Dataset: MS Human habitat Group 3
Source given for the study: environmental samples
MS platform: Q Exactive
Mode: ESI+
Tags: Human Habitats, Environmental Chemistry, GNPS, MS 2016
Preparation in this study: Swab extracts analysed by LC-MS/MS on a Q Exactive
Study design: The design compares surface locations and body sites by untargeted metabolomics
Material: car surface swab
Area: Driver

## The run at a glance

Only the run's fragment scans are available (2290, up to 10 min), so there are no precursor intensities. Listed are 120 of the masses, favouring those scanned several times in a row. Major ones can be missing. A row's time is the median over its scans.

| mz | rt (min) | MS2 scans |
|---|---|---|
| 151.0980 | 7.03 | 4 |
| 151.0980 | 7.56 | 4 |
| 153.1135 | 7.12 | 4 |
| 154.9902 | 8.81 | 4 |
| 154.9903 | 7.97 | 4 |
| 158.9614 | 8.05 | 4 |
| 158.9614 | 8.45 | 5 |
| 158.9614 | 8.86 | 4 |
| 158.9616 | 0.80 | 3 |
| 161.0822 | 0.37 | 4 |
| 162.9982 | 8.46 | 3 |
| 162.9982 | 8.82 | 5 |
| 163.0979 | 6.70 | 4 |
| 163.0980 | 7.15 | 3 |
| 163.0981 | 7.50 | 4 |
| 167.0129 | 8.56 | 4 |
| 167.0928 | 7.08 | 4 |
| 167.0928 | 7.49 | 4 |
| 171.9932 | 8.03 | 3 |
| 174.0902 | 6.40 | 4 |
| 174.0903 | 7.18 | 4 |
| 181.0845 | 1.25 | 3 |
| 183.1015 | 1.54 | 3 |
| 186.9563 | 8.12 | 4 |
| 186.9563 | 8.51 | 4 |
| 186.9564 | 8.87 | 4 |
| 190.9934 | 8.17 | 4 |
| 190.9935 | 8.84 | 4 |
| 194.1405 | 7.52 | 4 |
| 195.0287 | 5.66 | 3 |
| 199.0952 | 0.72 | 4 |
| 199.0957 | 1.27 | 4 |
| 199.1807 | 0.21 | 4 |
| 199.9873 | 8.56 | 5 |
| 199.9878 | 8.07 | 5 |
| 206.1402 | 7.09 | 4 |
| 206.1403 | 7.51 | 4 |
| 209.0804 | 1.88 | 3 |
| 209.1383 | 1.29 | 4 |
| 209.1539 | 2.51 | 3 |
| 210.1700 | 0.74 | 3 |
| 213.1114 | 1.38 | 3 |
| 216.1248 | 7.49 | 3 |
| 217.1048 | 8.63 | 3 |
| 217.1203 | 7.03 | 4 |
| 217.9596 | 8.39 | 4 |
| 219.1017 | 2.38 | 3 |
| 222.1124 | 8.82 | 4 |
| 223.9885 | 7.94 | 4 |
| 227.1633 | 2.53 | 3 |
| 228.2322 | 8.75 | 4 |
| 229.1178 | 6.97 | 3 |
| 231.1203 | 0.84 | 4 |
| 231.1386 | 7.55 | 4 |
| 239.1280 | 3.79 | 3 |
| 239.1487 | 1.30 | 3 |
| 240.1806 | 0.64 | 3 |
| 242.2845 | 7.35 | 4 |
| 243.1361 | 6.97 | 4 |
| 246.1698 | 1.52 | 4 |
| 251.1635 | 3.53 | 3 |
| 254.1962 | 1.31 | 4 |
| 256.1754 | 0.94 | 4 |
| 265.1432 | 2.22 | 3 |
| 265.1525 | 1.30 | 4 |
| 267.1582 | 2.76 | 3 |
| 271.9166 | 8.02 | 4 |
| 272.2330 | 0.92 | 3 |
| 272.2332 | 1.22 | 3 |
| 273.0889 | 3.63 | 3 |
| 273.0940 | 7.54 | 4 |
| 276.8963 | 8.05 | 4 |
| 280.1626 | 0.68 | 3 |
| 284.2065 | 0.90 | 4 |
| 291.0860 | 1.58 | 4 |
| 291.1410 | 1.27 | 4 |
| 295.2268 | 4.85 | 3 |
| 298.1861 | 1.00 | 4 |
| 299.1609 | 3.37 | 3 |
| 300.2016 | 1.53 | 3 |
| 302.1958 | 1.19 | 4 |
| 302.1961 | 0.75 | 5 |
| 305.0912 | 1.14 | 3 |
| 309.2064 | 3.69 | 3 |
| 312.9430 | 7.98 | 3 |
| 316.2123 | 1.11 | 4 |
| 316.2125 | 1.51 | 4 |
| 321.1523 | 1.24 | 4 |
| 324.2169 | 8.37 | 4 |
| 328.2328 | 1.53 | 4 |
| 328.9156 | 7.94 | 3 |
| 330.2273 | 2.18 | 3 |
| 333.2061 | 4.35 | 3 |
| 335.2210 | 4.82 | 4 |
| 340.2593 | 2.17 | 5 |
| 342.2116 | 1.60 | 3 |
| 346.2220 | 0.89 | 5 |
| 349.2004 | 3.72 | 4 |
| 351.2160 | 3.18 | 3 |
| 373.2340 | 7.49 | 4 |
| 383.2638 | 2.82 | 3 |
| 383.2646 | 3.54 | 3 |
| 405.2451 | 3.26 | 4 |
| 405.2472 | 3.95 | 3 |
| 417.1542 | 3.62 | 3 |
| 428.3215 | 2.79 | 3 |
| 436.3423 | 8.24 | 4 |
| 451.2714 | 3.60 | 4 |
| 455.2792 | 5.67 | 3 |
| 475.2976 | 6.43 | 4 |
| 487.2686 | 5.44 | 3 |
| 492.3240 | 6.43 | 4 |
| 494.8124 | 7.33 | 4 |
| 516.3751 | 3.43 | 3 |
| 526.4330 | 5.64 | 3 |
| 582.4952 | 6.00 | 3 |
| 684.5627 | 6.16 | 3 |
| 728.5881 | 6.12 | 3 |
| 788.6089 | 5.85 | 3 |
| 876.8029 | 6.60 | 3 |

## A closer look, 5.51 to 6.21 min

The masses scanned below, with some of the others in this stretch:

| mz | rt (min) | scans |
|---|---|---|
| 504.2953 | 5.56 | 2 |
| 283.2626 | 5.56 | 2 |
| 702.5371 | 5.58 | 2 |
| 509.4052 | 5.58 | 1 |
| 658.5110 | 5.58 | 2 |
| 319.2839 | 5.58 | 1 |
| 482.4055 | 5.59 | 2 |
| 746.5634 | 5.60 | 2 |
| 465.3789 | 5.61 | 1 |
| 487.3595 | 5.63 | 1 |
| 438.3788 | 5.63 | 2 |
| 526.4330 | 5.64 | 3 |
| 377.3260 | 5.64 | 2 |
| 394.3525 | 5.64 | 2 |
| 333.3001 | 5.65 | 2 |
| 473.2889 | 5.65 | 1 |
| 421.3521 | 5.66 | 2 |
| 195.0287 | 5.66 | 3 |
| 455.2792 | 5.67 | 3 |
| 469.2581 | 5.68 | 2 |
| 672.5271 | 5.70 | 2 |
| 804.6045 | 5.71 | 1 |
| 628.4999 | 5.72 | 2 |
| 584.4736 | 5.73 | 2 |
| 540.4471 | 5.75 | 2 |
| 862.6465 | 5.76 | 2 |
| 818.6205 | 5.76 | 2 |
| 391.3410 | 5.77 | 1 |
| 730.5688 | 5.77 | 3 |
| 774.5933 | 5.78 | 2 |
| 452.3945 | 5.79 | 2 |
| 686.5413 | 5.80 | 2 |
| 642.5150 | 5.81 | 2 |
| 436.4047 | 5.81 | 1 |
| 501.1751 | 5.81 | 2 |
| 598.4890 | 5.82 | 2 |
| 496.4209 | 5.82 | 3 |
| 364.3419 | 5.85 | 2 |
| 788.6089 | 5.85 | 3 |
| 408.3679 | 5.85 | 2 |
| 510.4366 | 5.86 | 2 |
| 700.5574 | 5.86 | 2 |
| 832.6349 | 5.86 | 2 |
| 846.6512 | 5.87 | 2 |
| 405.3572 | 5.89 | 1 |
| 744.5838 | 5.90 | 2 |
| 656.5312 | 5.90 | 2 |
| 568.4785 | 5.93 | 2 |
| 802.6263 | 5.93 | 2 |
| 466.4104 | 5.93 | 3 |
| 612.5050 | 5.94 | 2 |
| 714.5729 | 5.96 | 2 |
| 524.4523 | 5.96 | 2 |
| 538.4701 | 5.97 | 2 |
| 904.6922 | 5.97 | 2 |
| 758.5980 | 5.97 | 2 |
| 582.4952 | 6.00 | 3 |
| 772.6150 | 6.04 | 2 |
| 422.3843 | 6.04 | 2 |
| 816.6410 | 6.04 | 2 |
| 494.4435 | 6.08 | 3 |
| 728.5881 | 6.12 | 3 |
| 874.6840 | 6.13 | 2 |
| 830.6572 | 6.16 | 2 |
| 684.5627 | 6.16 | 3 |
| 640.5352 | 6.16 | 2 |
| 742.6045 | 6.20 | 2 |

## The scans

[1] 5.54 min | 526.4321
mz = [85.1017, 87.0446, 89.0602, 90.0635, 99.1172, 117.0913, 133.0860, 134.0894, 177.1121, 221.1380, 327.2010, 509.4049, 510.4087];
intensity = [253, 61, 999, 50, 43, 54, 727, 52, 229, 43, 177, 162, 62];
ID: C27H60NO8+; most likely C27H56O8 as [M+NH4]+. No structure assigned. Likely class: Organooxygen compounds.
Chance of each structure for C27H56O8 [M+NH4]+: CCCCCCCCCCCCCOCCOCCOCCOCCOCCOCCOCCO: 0.19; CCCCCCCCCCCC(C)OCCOCCOCCOCCOCCOCCOCCO (in silico): 0.10; not listed: 0.71
Peaks: m/z 85.1017 C6H13+; m/z 87.0446 C4H7O2+; m/z 99.1172 C7H15+; m/z 117.0913 C6H13O2+; m/z 327.2010 C14H31O8+; m/z 509.4049 C27H57O8+ loss of NH3

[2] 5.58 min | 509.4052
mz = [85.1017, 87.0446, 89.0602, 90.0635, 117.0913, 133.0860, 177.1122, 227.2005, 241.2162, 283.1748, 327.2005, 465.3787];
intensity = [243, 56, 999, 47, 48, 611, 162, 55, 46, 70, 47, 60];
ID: Comes out with scan 1, and the two masses fit one molecule, C27H56O8, as [M+NH4]+ there and [M+H]+ here. That would make the ion C27H57O8+.
Chance of each structure for C27H56O8 [M+H]+: CCCCCCCCCCCCCOCCOCCOCCOCCOCCOCCOCCO: 0.13; CC(C)CCCCCCCCCCOCCOCCOCCOCCOCCOCCOCCO: 0.09; not listed: 0.78
Peaks: m/z 85.1017 C6H13+; m/z 87.0446 C4H7O2+; m/z 117.0913 C6H13O2+; m/z 227.2005 C14H27O2+; m/z 241.2162 C15H29O2+; m/z 283.1748 C12H27O7+; m/z 327.2005 C14H31O8+; m/z 465.3787 C25H53O7+ loss of C2H4O

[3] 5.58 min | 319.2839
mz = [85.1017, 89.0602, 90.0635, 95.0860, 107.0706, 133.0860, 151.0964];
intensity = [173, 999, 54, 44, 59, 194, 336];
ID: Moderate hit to Triethylene Glycol Monododecyl Ether, OCCOCCOCCOCCCCCCCCCCCC; C18H38O4 as [M+H]+. The formula is firmer than the structure. Chain isomers are possible.
Peaks: m/z 85.1017 C6H13+; m/z 107.0706 C4H11O3+; m/z 151.0964 C6H15O4+

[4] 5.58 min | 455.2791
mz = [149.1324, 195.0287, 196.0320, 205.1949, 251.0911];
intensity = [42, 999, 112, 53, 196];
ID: C28H39O5+; most likely C28H38O5 as [M+H]+. No structure assigned. Likely class: Prenol lipids.
Chance of each structure for C28H38O5 [M+H]+: Macrocarpal C, C=C1CCC2C(C3C1CCC3(C)C(CC(C)C)c1c(O)c(C=O)c(O)c(C=O)c1O)C2(C)C: 0.15; Euglobal IVa, CC1=CCCC2(C)Oc3c(C=O)c(O)c(C=O)c(O)c3C(CC(C)C)C2C2C(CC1)C2(C)C: 0.08; CC(C)CC1c2c(O)c(C=O)c(O)c(C=O)c2OC2CC3(CC21C)C(C(C)C)=CCCC3C: 0.03; not listed: 0.74
Peaks: m/z 149.1324 C11H17+; m/z 195.0287 C9H7O5+; m/z 205.1949 C15H25+; m/z 251.0911 C13H15O5+

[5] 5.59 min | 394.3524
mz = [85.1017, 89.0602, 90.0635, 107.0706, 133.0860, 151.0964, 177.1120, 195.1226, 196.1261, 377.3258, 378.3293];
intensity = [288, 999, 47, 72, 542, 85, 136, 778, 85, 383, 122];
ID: C21H48NO5+; most likely C21H44O5 as [M+NH4]+. No structure assigned. Likely class: Organooxygen compounds.
Peaks: m/z 85.1017 C6H13+; m/z 107.0706 C4H11O3+; m/z 151.0964 C6H15O4+; m/z 195.1226 C8H19O5+; m/z 377.3258 C21H45O5+ loss of NH3

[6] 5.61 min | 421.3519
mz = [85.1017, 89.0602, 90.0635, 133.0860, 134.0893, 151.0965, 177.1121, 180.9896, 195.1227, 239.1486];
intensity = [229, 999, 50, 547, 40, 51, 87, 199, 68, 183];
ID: C23H49O6+; most likely C23H48O6 as [M+H]+. No structure assigned. Likely class: Organooxygen compounds.
Peaks: m/z 85.1017 C6H13+; m/z 151.0965 C6H15O4+; m/z 195.1227 C8H19O5+; m/z 239.1486 C10H23O6+

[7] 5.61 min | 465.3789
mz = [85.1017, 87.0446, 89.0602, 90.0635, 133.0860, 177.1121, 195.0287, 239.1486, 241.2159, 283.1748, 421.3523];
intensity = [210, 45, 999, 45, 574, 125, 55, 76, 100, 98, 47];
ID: C25H53O7+; most likely C25H52O7 as [M+H]+. No structure assigned. Likely class: Organooxygen compounds.
Peaks: m/z 85.1017 C6H13+; m/z 87.0446 C4H7O2+; m/z 239.1486 C10H23O6+; m/z 241.2159 C15H29O2+; m/z 283.1748 C12H27O7+; m/z 421.3523 C23H49O6+ loss of C2H4O

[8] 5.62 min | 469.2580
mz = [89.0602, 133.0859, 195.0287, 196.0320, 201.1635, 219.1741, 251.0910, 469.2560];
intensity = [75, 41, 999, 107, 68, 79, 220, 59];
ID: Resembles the [M+H]+ spectrum of Macrocarpal B (CC(C)CC(c1c(O)c(C=O)c(O)c(C=O)c1O)C1(C)CCC2C1C1C(CCC2(C)O)C1(C)C, m/z 473.2898); the precursor differs by -H4. Ion C28H37O6+, neutral C28H36O6. The formula is firmer than the structure.
Peaks: m/z 195.0287 C9H7O5+; m/z 251.0910 C13H15O5+; m/z 469.2560 C28H37O6+ (precursor)

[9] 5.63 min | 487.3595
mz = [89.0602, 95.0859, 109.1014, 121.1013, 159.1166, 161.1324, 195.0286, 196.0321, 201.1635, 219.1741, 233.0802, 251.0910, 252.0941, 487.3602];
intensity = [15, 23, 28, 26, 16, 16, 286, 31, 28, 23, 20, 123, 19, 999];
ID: Appears at about the same time as scan 7, and the two masses fit one molecule, C25H52O7, as [M+H]+ there and [M+Na]+ here. That would make the ion C25H52NaO7+.

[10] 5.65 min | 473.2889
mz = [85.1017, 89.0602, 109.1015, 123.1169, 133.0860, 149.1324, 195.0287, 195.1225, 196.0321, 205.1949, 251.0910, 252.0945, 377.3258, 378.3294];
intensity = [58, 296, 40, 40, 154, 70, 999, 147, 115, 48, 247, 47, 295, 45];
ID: C28H41O6+; most likely C28H40O6 as [M+H]+. No structure assigned. Likely class: Prenol lipids.
Chance of each structure for C28H40O6 [M+H]+: Macrocarpal B, CC(C)CC(c1c(O)c(C=O)c(O)c(C=O)c1O)C1(C)CCC2C1C1C(CCC2(C)O)C1(C)C: 0.16; Macrocarpal E, CC(C)CC(c1c(O)c(C=O)c(O)c(C=O)c1O)C1CCC(C)C2=CC(C(C)(C)O)CCC21C: 0.14; CC(C)CC(c1c(O)c(C=O)c(O)c(C=O)c1O)C1CCC(C)(O)C2C3C(CCC12C)C3(C)C: 0.09; CC(C)CC(c1c(O)c(C=O)c(O)c(C=O)c1O)C1(C)CCC2C1=CC(C(C)(C)O)CCC2C: 0.08; C=C1CCC(C(CC(C)C)c2c(O)c(C=O)c(O)c(C=O)c2O)C2C(C)CC(C(C)(C)O)CC12: 0.03; not listed: 0.50
Peaks: m/z 85.1017 C6H13+; m/z 109.1015 C8H13+; m/z 123.1169 C9H15+; m/z 149.1324 C11H17+; m/z 195.0287 C9H7O5+; m/z 195.1225 C8H19O5+; m/z 205.1949 C15H25+; m/z 251.0910 C13H15O5+

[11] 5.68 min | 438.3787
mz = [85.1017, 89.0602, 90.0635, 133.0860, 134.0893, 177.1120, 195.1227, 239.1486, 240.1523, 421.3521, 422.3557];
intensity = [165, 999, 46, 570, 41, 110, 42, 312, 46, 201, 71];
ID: Appears at about the same time as scan 6, and together they fit one molecule, C23H48O6, as [M+H]+ there and [M+NH4]+ here. That would make the ion C23H52NO6+.
Peaks: m/z 85.1017 C6H13+; m/z 195.1227 C8H19O5+; m/z 239.1486 C10H23O6+; m/z 421.3521 C23H49O6+ loss of NH3

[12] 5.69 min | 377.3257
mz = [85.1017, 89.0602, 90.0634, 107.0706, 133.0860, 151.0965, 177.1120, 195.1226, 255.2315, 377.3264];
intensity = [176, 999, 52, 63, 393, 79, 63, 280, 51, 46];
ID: Elutes with scan 5, and together they fit one molecule, C21H44O5, as [M+NH4]+ there and [M+H]+ here. The ion is then C21H45O5+.
Chance of each structure for C21H44O5 [M+H]+: 2-[2-[2-(2-tridecoxyethoxy)ethoxy]ethoxy]ethanol, CCCCCCCCCCCCCOCCOCCOCCOCCO: 0.43; 2-[2-[2-[2-(11-methyldodecoxy)ethoxy]ethoxy]ethoxy]ethanol, CC(C)CCCCCCCCCCOCCOCCOCCOCCO: 0.05; not listed: 0.52
Peaks: m/z 85.1017 C6H13+; m/z 107.0706 C4H11O3+; m/z 151.0965 C6H15O4+; m/z 195.1226 C8H19O5+; m/z 377.3264 C21H45O5+ (precursor)

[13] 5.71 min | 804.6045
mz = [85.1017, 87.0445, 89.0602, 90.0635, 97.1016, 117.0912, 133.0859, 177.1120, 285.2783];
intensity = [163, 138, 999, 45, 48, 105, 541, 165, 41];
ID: C40H86NO14+; most likely C40H82O14 as [M+NH4]+. No structure assigned. Likely class: Organooxygen compounds.
Chance of each structure for C40H82O14 [M+NH4]+: CCCCCCCCCCCCCCOCCOCCOCCOCCOCCOCCOCCOCCOCCOCCOCCOCCOCCO: 0.49; not listed: 0.51
Peaks: m/z 85.1017 C6H13+; m/z 87.0445 C4H7O2+; m/z 89.0602 C4H9O2+; m/z 97.1016 C7H13+; m/z 117.0912 C6H13O2+; m/z 177.1120 C8H17O4+; m/z 285.2783 C18H37O2+

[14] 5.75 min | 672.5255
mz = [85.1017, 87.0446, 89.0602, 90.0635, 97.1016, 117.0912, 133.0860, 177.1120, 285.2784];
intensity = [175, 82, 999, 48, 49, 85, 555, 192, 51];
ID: C34H74NO11+; most likely C34H70O11 as [M+NH4]+. No structure assigned. Likely class: Organooxygen compounds.
Chance of each structure for C34H70O11 [M+NH4]+: CCCCCCCCCCCCCCOCCOCCOCCOCCOCCOCCOCCOCCOCCOCCO: 0.50; not listed: 0.50
Peaks: m/z 85.1017 C6H13+; m/z 87.0446 C4H7O2+; m/z 89.0602 C4H9O2+; m/z 97.1016 C7H13+; m/z 117.0912 C6H13O2+; m/z 177.1120 C8H17O4+; m/z 285.2784 C18H37O2+

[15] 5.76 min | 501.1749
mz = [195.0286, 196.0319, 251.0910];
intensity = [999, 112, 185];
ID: Ion formula probably C26H29O10+.
Chance of each structure for C26H28O10 [M+H]+: sideroxylonal A, CC(C)CC1c2c(O)c(C=O)c(O)c(C=O)c2OC(c2c(O)c(C=O)c(O)c(C=O)c2O)C1C(C)C: 0.13; not listed: 0.87
Peaks: m/z 195.0286 C9H7O5+; m/z 251.0910 C13H15O5+

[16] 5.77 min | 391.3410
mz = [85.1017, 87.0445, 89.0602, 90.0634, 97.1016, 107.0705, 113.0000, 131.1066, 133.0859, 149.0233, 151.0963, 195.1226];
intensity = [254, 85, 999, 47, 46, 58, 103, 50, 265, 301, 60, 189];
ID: C22H47O5+; most likely C22H46O5 as [M+H]+. No structure assigned. Likely class: Organooxygen compounds.
Chance of each structure for C22H46O5 [M+H]+: CCCCCCCCCCCCOCCOCCOCC(C)OCC(C)O (in silico): 0.13; CCCCCCCCCCCCOCC(C)OCC(C)OCCOCCO: 0.11; not listed: 0.76
Peaks: m/z 85.1017 C6H13+; m/z 87.0445 C4H7O2+; m/z 97.1016 C7H13+; m/z 107.0705 C4H11O3+; m/z 131.1066 C7H15O2+; m/z 151.0963 C6H15O4+; m/z 195.1226 C8H19O5+

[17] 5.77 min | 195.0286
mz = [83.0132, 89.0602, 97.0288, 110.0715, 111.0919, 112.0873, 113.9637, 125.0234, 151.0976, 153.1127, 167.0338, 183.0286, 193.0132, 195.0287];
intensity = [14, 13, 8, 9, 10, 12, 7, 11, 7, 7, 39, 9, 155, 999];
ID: Tentative formulas, best first: C9H7O5+, score 0.88. If right, neutral C9H6O5, [M+H]+. If C9H7O5+: assigned product ions: 167.0338 C8H7O4+, 125.0234 C6H5O3+, 97.0288 C5H5O2+, 83.0132 C4H3O2+. Mass differences fit CO to 167.0338.

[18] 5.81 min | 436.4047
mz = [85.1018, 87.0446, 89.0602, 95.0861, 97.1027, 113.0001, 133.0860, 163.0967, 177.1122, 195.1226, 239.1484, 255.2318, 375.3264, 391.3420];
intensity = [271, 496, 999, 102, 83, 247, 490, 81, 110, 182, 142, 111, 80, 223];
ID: By mass alone: 163.0967 C7H15O4+, 95.0861 C7H11+, 89.0602 C4H9O2+, 87.0446 C4H7O2+, 85.1018 C6H13+.

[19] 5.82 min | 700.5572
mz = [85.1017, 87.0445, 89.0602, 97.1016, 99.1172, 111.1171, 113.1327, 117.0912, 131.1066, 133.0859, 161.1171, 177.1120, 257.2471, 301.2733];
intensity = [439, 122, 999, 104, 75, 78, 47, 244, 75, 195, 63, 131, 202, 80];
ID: C36H78NO11+; most likely C36H74O11 as [M+NH4]+. No structure assigned. Likely class: Organooxygen compounds.
Chance of each structure for C36H74O11 [M+NH4]+: CCCCCCCCCCCCCCCCOCCOCCOCCOCCOCCOCCOCCOCCOCCOCCO: 0.50; not listed: 0.50
Peaks: m/z 85.1017 C6H13+; m/z 87.0445 C4H7O2+; m/z 89.0602 C4H9O2+; m/z 97.1016 C7H13+; m/z 99.1172 C7H15+; m/z 111.1171 C8H15+; m/z 113.1327 C8H17+; m/z 117.0912 C6H13O2+; m/z 131.1066 C7H15O2+; m/z 161.1171 C8H17O3+; m/z 177.1120 C8H17O4+; m/z 257.2471 C16H33O2+; m/z 301.2733 C18H37O3+

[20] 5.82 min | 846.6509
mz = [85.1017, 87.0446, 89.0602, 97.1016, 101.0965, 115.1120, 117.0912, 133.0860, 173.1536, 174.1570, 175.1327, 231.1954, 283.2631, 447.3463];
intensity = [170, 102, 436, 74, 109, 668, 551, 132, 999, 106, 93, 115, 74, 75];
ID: C43H92NO14+; most likely C43H88O14 as [M+NH4]+. No structure assigned. Likely class: Organooxygen compounds.
Chance of each structure for C43H88O14 [M+NH4]+: CCCCOC(C)COC(C)COC(C)COC(C)COC(C)COC(C)COC(C)COC(C)COC(C)COC(C)COC(C)COC(C)COC(C)CO: 0.05; CCCCOCC(C)OCC(C)OCC(C)OCC(C)OCC(C)OCC(C)OCC(C)OCC(C)OCC(C)OCC(C)OCC(C)OCC(C)OCC(C)O (in silico): 0.04; CCCCOCCCOCCCOCCCOCCCOCCCOCCCOCCCOCCCOCCCOCCCOCCCOCCCOCCCO: 0.03; not listed: 0.88
Peaks: m/z 85.1017 C6H13+; m/z 87.0446 C4H7O2+; m/z 89.0602 C4H9O2+; m/z 97.1016 C7H13+; m/z 101.0965 C6H13O+; m/z 115.1120 C7H15O+; m/z 117.0912 C6H13O2+; m/z 173.1536 C10H21O2+; m/z 175.1327 C9H19O3+; m/z 231.1954 C13H27O3+; m/z 283.2631 C18H35O2+; m/z 447.3463 C28H47O4+

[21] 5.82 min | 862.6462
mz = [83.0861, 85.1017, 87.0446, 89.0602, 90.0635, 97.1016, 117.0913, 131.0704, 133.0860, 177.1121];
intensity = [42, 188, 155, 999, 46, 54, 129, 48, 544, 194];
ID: C43H92NO15+; most likely C43H88O15 as [M+NH4]+. No structure assigned. Likely class: Organooxygen compounds.
Peaks: m/z 83.0861 C6H11+; m/z 85.1017 C6H13+; m/z 87.0446 C4H7O2+; m/z 89.0602 C4H9O2+; m/z 97.1016 C7H13+; m/z 117.0913 C6H13O2+; m/z 131.0704 C6H11O3+; m/z 177.1121 C8H17O4+

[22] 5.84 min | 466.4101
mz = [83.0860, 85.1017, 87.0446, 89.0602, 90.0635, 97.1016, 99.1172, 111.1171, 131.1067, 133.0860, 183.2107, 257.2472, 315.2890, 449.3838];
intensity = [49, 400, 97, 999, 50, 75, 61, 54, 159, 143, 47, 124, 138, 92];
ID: C25H56NO6+; most likely C25H52O6 as [M+NH4]+. No structure assigned. Likely class: Organooxygen compounds.
Chance of each structure for C25H52O6 [M+NH4]+: CCCCCCCCCCCCOCCOCCOCC(C)OCC(C)OCC(C)O (in silico): 0.11; CCCCCCCCCCCCOCC(C)OCC(C)OCC(C)OCCOCCO: 0.06; not listed: 0.83
Peaks: m/z 83.0860 C6H11+; m/z 85.1017 C6H13+; m/z 87.0446 C4H7O2+; m/z 97.1016 C7H13+; m/z 99.1172 C7H15+; m/z 111.1171 C8H15+; m/z 131.1067 C7H15O2+; m/z 183.2107 C13H27+; m/z 449.3838 C25H53O6+ loss of NH3

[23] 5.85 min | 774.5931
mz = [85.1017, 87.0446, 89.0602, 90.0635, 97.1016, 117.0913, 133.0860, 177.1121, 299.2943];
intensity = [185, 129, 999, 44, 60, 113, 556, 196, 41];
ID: C39H84NO13+; most likely C39H80O13 as [M+NH4]+. No structure assigned. Likely class: Organooxygen compounds.
Chance of each structure for C39H80O13 [M+NH4]+: CCCCCCCCCCCCCCCOCCOCCOCCOCCOCCOCCOCCOCCOCCOCCOCCOCCO: 0.49; not listed: 0.51
Peaks: m/z 85.1017 C6H13+; m/z 87.0446 C4H7O2+; m/z 89.0602 C4H9O2+; m/z 97.1016 C7H13+; m/z 117.0913 C6H13O2+; m/z 177.1121 C8H17O4+; m/z 299.2943 C19H39O2+

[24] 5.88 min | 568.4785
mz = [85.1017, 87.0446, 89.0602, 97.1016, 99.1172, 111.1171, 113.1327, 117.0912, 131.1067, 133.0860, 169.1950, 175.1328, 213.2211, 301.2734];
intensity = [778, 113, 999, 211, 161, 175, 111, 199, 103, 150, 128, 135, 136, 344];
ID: [M+NH4]+ of C30H62O8; a weak lead is CCCCCCCCCCCCOCC(C)OCC(C)OCC(C)OCC(C)OCCOCCOCCO or something close to it. Likely class: Organooxygen compounds.
Peaks: m/z 85.1017 C6H13+; m/z 87.0446 C4H7O2+; m/z 97.1016 C7H13+; m/z 99.1172 C7H15+; m/z 111.1171 C8H15+; m/z 113.1327 C8H17+; m/z 117.0912 C6H13O2+; m/z 131.1067 C7H15O2+; m/z 169.1950 C12H25+; m/z 175.1328 C9H19O3+; m/z 213.2211 C14H29O+; m/z 301.2734 C18H37O3+

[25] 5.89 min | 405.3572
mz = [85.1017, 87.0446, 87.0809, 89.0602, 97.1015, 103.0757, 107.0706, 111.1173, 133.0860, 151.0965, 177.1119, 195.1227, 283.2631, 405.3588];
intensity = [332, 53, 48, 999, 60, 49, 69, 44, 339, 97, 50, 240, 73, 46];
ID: Ion formula C23H49O5+; adduct and structure open. Likely class: Organooxygen compounds.
Peaks: m/z 85.1017 C6H13+; m/z 87.0446 C4H7O2+; m/z 87.0809 C5H11O+; m/z 97.1015 C7H13+; m/z 103.0757 C5H11O2+; m/z 107.0706 C4H11O3+; m/z 111.1173 C8H15+; m/z 151.0965 C6H15O4+; m/z 195.1227 C8H19O5+; m/z 405.3588 C23H49O5+ (precursor)

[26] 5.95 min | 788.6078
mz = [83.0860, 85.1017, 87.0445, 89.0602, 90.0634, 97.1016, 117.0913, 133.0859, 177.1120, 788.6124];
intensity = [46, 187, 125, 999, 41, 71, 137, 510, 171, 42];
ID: [M+NH4]+ of C40H82O13; a weak lead is CCCCCCCCCCCCCCCCOCCOCCOCCOCCOCCOCCOCCOCCOCCOCCOCCOCCO or something close to it. Likely class: Organooxygen compounds.
Chance of each structure for C40H82O13 [M+NH4]+: CCCCCCCCCCCCCCCCOCCOCCOCCOCCOCCOCCOCCOCCOCCOCCOCCOCCO: 0.38; CCCCCCCCC(CCCCCC)COCCOCCOCCOCCOCCOCCOCCOCCOCCOCCOCCOCCO: 0.05; CCCCCCCCCCCCC(CC)COCCOCCOCCOCCOCCOCCOCCOCCOCCOCCOCCOCCO: 0.04; not listed: 0.53
Peaks: m/z 83.0860 C6H11+; m/z 85.1017 C6H13+; m/z 87.0445 C4H7O2+; m/z 89.0602 C4H9O2+; m/z 97.1016 C7H13+; m/z 117.0913 C6H13O2+; m/z 177.1120 C8H17O4+; m/z 788.6124 C40H86NO13+ (precursor)

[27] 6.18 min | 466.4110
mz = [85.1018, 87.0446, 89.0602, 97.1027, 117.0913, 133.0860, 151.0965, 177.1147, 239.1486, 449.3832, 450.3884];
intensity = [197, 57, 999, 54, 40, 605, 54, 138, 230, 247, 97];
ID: [M+NH4]+ of C25H52O6; a weak lead is CCCCCCCCCCCCCCCOCCOCCOCCOCCOCCO or something close to it. Likely class: Organooxygen compounds.
Peaks: m/z 85.1018 C6H13+; m/z 87.0446 C4H7O2+; m/z 117.0913 C6H13O2+; m/z 151.0965 C6H15O4+; m/z 239.1486 C10H23O6+; m/z 449.3832 C25H53O6+ loss of NH3

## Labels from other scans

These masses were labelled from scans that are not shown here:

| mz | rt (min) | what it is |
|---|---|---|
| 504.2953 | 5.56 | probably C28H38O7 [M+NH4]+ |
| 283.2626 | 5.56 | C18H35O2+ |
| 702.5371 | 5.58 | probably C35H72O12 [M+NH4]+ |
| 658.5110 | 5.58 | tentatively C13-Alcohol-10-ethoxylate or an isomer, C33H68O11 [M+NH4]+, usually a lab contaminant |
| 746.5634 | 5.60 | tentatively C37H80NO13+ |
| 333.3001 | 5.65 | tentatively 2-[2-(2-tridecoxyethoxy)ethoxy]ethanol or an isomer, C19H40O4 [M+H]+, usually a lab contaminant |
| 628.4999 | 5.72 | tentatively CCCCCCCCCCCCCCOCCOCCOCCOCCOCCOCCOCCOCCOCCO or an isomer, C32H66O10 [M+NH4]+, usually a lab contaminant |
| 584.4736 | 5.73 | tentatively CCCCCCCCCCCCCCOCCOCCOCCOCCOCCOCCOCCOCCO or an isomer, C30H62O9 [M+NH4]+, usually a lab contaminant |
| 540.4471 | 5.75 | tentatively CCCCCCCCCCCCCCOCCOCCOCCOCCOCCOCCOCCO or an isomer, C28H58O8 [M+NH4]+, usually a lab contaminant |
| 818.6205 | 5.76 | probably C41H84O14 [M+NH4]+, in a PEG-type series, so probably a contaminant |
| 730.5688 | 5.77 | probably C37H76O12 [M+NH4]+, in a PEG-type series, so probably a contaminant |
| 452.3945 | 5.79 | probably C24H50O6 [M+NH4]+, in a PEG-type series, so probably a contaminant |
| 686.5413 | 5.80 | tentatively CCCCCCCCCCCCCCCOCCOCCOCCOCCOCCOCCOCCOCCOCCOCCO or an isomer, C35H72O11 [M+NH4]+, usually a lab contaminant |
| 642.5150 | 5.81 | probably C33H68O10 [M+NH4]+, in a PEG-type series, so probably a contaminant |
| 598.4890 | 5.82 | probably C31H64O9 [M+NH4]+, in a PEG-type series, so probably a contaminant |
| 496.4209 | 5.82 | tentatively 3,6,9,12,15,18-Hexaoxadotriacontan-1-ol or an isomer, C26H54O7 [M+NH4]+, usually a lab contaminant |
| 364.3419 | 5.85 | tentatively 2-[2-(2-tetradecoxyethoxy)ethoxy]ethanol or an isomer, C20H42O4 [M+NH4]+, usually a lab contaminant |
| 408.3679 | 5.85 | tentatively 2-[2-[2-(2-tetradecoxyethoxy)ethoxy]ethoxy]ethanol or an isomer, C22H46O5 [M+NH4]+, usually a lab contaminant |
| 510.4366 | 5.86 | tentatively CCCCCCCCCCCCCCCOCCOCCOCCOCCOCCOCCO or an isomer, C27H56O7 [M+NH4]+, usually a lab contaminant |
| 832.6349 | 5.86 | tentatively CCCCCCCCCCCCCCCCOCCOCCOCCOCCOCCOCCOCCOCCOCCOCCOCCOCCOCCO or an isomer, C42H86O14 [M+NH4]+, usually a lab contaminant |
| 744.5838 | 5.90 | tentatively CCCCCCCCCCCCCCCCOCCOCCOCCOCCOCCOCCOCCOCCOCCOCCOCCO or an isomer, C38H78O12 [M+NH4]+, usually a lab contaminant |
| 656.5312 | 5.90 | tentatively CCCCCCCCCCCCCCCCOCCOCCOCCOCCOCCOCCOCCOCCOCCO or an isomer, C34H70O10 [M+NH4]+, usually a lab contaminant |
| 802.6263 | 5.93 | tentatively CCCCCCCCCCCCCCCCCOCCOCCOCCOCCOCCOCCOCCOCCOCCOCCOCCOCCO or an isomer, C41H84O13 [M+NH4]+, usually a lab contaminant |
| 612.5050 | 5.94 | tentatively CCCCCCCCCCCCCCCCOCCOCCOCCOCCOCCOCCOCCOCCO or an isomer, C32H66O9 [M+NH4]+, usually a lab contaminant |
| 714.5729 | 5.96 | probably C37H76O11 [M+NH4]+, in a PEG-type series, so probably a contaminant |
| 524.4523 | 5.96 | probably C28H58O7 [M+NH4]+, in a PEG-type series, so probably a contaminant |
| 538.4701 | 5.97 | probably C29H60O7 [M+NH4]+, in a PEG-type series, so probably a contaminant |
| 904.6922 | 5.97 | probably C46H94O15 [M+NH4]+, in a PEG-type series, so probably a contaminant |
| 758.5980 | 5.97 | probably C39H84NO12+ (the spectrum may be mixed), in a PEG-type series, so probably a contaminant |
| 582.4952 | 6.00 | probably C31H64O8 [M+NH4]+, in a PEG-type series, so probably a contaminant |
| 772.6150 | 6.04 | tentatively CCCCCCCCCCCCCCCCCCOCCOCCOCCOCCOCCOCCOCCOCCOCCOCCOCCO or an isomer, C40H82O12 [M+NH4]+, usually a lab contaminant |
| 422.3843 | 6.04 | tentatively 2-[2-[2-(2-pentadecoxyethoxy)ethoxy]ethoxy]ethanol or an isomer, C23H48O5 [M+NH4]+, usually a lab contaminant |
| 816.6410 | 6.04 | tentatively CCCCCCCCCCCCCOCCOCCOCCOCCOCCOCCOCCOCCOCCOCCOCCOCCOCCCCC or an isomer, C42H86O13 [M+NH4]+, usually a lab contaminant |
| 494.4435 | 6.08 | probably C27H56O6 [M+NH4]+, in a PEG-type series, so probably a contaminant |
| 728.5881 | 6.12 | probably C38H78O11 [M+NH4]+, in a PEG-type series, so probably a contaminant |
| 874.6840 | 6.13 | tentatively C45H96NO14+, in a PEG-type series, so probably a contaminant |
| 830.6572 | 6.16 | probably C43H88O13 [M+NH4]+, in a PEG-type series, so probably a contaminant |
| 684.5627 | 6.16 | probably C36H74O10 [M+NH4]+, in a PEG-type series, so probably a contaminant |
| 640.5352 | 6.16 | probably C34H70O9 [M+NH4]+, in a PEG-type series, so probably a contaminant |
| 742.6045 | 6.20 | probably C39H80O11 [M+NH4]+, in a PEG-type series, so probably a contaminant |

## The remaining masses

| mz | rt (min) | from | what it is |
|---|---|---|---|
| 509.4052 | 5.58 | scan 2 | probably C27H56O8 [M+H]+, in a PEG-type series, so probably a contaminant |
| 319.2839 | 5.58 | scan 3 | tentatively Triethylene Glycol Monododecyl Ether or an isomer, C18H38O4 [M+H]+, usually a lab contaminant |
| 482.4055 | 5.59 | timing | probably [M+NH4]+ of the molecule that gives 465.3789 (C25H52O7), in a PEG-type series, so probably a contaminant |
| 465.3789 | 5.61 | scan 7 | probably C25H52O7 [M+H]+, in a PEG-type series, so probably a contaminant |
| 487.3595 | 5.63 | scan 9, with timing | probably [M+Na]+ of the molecule that gives 465.3789 (C25H52O7), in a PEG-type series, so probably a contaminant |
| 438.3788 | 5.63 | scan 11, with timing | probably [M+NH4]+ of the molecule that gives 421.3521 (C23H48O6), in a PEG-type series, so probably a contaminant |
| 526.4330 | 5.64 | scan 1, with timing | probably [M+NH4]+ of the molecule that gives 509.4052 (C27H56O8), in a PEG-type series, so probably a contaminant |
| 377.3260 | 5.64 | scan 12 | probably C21H44O5 [M+H]+, in a PEG-type series, so probably a contaminant |
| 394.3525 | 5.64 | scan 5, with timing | probably [M+NH4]+ of the molecule that gives 377.3260 (C21H44O5), in a PEG-type series, so probably a contaminant |
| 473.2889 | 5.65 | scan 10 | probably C28H40O6 [M+H]+ |
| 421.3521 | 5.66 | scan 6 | probably C23H48O6 [M+H]+, in a PEG-type series, so probably a contaminant |
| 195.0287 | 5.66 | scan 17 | unknown |
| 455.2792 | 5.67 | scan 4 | probably C28H38O5 [M+H]+ |
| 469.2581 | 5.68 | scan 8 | probably C28H36O6 [M+H]+ |
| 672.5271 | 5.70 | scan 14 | probably C34H70O11 [M+NH4]+, in a PEG-type series, so probably a contaminant |
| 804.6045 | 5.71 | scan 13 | probably C40H82O14 [M+NH4]+ |
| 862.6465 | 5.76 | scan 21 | probably C43H88O15 [M+NH4]+, in a PEG-type series, so probably a contaminant |
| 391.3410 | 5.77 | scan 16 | probably C22H46O5 [M+H]+ |
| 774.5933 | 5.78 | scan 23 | probably C39H80O13 [M+NH4]+, in a PEG-type series, so probably a contaminant |
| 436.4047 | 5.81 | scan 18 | unknown |
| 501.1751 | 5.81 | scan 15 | tentatively C26H29O10+ |
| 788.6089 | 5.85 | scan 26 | tentatively CCCCCCCCCCCCCCCCOCCOCCOCCOCCOCCOCCOCCOCCOCCOCCOCCOCCO or an isomer, C40H82O13 [M+NH4]+, usually a lab contaminant |
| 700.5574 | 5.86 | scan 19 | probably C36H74O11 [M+NH4]+, in a PEG-type series, so probably a contaminant |
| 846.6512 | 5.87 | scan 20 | probably C43H88O14 [M+NH4]+, in a PEG-type series, so probably a contaminant |
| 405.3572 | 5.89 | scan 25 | C23H49O5+ |
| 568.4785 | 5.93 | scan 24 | tentatively CCCCCCCCCCCCOCC(C)OCC(C)OCC(C)OCC(C)OCCOCCOCCO or an isomer, C30H62O8 [M+NH4]+, usually a lab contaminant |
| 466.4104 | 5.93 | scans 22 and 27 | tentatively CCCCCCCCCCCCCCCOCCOCCOCCOCCOCCO or an isomer, C25H52O6 [M+NH4]+, usually a lab contaminant |

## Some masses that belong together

- At 5.58 min, 2 masses probably come from one molecule, C27H56O8, in a PEG-type series, so probably a contaminant: 509.4052 [M+H]+ and 526.4330 [M+NH4]+.
- At 5.61 min, 3 masses probably come from one molecule, C25H52O7, in a PEG-type series, so probably a contaminant: 465.3789 [M+H]+, 487.3595 [M+Na]+ and 482.4055 [M+NH4]+.
- At 5.64 min, 2 masses probably come from one molecule, C21H44O5, in a PEG-type series, so probably a contaminant: 377.3260 [M+H]+ and 394.3525 [M+NH4]+.
- At 5.66 min, 2 masses probably come from one molecule, C23H48O6, in a PEG-type series, so probably a contaminant: 421.3521 [M+H]+ and 438.3788 [M+NH4]+.